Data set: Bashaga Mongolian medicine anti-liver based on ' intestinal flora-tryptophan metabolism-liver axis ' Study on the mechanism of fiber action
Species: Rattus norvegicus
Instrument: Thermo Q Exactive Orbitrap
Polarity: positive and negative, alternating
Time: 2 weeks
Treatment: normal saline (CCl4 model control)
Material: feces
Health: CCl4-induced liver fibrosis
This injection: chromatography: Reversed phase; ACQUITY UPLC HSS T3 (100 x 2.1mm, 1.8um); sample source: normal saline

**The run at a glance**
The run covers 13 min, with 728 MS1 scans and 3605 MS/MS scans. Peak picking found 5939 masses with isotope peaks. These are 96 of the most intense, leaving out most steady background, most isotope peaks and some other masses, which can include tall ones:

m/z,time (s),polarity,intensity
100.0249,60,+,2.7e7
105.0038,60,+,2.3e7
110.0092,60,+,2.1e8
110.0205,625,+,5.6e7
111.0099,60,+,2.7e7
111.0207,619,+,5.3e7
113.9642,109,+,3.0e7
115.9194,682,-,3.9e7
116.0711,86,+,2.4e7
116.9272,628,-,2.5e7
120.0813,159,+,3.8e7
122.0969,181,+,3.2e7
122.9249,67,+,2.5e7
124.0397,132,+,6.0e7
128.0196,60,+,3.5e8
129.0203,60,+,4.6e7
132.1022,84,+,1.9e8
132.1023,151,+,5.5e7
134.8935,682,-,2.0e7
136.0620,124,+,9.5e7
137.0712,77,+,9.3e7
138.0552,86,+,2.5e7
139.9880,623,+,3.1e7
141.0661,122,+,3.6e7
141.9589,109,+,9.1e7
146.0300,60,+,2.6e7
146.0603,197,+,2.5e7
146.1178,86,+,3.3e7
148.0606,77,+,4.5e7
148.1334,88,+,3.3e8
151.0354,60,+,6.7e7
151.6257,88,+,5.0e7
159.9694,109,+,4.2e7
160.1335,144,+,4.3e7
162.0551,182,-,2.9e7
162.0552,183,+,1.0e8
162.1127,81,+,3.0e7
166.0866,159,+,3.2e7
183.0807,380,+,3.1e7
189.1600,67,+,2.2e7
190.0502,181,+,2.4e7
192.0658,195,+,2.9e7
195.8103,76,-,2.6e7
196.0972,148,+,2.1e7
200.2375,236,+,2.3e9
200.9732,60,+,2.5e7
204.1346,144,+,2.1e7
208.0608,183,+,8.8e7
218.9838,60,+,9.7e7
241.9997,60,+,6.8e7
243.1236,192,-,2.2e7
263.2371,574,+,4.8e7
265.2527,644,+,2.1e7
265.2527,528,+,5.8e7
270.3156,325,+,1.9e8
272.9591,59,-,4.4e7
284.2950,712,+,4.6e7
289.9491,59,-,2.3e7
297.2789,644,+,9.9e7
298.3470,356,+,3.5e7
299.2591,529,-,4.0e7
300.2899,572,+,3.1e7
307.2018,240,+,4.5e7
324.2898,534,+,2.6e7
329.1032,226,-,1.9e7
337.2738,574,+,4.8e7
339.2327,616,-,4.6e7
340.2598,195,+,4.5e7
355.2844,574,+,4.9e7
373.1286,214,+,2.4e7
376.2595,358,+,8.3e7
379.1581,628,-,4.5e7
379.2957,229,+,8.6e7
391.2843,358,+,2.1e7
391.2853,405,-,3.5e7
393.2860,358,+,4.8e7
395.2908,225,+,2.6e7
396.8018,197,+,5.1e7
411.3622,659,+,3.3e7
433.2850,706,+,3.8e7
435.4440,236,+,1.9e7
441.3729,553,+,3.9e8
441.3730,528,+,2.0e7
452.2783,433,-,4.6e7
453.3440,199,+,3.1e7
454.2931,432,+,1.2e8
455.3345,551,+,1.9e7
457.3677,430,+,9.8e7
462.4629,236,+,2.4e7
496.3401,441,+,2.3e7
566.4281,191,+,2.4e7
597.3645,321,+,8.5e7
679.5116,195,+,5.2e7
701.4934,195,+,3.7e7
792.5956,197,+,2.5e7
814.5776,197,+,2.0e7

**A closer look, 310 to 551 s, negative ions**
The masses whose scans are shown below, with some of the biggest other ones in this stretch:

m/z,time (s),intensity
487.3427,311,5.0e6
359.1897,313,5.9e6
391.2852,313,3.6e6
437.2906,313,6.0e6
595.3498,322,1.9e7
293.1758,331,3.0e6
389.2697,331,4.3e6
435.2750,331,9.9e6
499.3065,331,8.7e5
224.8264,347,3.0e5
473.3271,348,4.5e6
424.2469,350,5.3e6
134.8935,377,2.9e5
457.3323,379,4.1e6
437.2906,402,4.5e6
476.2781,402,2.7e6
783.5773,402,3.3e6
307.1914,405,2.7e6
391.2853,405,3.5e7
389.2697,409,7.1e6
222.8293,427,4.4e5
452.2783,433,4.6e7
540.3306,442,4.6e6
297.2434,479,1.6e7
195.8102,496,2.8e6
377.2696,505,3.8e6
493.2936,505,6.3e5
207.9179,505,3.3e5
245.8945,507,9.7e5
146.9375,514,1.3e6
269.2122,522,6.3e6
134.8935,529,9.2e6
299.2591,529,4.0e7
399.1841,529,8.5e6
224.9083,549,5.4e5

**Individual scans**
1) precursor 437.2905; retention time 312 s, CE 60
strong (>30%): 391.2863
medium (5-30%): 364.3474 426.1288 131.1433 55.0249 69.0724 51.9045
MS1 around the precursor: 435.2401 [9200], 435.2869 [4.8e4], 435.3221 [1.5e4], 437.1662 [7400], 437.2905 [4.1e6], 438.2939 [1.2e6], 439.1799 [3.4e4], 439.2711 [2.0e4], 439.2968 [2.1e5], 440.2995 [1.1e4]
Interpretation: The ion is C25H41O6-.
Peaks:
  391.2863 C24H39O4- (loss of CH2O2)

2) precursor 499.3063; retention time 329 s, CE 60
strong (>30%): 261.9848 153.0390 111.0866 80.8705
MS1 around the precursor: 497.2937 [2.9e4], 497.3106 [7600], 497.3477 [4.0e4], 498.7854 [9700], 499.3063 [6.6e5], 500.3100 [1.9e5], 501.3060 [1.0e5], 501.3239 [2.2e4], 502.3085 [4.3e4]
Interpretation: Tentative composition C30H43O6-. Some main peaks are unassigned, so the spectrum may be mixed.

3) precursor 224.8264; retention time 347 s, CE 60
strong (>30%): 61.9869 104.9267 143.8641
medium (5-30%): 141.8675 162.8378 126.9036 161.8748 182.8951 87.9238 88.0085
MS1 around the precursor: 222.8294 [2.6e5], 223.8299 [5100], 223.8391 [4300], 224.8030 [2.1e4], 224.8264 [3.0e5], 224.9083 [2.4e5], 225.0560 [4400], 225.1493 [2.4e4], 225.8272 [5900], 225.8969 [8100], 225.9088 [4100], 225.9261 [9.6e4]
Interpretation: Likely inorganic or metal-containing ion.

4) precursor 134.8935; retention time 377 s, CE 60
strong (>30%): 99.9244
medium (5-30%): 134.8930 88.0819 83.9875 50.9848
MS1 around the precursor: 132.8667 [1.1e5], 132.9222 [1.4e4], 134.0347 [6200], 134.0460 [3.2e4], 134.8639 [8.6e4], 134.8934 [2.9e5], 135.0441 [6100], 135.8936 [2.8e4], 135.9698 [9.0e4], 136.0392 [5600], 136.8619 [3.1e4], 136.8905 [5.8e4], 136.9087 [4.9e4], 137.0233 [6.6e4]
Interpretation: Likely inorganic or metal-containing ion.

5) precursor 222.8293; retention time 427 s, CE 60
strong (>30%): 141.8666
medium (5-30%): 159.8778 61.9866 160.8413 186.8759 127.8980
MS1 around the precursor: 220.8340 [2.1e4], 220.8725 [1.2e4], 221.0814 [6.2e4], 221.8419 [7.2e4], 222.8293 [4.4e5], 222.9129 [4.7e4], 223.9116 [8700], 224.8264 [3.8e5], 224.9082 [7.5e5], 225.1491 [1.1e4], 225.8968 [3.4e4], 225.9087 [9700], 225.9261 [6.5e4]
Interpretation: Likely inorganic or metal-containing ion.

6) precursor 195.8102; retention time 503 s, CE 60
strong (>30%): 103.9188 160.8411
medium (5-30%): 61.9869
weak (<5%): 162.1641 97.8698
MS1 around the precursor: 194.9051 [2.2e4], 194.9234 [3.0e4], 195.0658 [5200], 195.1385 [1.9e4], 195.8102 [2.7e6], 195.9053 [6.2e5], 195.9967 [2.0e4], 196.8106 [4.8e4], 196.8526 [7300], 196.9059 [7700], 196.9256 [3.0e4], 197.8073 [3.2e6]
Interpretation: Likely inorganic or metal-containing ion. A better scan would help confirm this.

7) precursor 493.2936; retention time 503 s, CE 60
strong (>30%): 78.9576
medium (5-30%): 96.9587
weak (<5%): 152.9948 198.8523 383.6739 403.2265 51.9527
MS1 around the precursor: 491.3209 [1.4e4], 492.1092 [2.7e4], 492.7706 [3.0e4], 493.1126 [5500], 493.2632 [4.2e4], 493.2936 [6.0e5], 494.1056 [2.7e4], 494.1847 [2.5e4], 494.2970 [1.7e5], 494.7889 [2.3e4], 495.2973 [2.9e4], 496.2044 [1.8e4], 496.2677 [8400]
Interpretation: Tentative composition C24H46O8P-. A better scan would help confirm this.

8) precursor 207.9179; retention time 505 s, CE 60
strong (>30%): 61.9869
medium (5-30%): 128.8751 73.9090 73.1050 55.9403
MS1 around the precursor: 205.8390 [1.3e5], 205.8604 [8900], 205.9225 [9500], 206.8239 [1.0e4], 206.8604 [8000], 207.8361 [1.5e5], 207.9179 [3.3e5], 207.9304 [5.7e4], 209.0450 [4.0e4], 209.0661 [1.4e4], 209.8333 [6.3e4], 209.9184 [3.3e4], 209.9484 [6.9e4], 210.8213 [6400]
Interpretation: Likely inorganic or metal-containing ion.

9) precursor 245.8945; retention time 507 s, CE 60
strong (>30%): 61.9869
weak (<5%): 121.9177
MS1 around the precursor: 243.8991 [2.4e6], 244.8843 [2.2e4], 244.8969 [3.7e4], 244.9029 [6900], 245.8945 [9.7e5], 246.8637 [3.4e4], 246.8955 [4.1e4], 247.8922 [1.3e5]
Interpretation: Likely inorganic or metal-containing ion.

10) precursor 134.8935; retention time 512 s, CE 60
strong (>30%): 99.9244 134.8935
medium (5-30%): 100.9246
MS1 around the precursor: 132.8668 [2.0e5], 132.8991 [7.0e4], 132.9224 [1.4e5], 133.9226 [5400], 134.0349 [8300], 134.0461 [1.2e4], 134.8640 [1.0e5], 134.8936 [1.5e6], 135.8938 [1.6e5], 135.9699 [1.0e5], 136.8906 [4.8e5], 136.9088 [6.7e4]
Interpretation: Likely inorganic or metal-containing ion. A better scan would help confirm this.

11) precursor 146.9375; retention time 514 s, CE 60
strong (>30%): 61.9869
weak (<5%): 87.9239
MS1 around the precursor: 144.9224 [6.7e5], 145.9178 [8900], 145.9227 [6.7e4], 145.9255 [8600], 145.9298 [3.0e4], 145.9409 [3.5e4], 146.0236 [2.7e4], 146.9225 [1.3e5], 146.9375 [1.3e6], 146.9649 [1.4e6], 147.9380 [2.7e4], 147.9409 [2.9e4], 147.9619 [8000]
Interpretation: Likely inorganic or metal-containing ion. The spectrum may be mixed.

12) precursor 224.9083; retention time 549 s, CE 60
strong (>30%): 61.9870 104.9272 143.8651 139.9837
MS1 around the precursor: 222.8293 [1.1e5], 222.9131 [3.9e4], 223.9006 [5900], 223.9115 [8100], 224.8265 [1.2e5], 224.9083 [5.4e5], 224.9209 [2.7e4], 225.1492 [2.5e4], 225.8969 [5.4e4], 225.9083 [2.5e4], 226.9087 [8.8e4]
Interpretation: Likely inorganic or metal-containing ion.

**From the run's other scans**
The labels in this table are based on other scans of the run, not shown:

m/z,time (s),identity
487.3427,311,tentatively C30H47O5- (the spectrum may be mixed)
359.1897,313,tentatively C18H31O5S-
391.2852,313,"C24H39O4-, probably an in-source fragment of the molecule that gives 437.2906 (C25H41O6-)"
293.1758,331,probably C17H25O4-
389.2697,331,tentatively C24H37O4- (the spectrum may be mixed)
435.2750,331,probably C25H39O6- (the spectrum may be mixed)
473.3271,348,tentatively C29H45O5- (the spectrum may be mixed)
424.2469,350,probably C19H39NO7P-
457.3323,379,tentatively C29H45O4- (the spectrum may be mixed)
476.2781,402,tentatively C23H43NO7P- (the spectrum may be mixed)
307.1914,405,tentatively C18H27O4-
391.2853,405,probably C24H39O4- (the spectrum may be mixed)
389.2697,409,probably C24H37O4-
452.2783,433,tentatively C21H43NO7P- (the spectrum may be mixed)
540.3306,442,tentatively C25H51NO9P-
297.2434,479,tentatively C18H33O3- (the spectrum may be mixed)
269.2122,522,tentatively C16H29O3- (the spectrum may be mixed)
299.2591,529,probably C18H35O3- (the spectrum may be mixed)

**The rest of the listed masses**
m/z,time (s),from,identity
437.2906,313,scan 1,C25H41O6-
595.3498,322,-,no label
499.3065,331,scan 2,tentatively C30H43O6- (the spectrum may be mixed)
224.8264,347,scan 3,probably an inorganic or metal-containing ion
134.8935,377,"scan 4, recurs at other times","probably an inorganic or metal-containing ion (perhaps background, or a peak's tail)"
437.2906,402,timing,probably [M+HCOO]- of the molecule that gives 391.2853 (C24H40O4)
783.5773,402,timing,probably [2M-H]- of the molecule that gives 391.2853 (C24H40O4)
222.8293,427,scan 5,probably an inorganic or metal-containing ion
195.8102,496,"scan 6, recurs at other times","probably an inorganic or metal-containing ion (perhaps background, or a peak's tail)"
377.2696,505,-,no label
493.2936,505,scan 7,tentatively C24H46O8P-
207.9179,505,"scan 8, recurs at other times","probably an inorganic or metal-containing ion (perhaps background, or a peak's tail)"
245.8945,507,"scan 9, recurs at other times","probably an inorganic or metal-containing ion (perhaps background, or a peak's tail)"
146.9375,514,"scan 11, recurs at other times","probably an inorganic or metal-containing ion (perhaps background, or a peak's tail)"
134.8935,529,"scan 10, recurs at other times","probably an inorganic or metal-containing ion (perhaps background, or a peak's tail)"
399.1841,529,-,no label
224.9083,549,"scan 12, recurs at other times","probably an inorganic or metal-containing ion (perhaps background, or a peak's tail)"

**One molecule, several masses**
- At 405 s, 3 masses probably come from one molecule, C24H40O4: 391.2853 [M-H]-, 437.2906 [M+HCOO]- and 783.5773 [2M-H]-.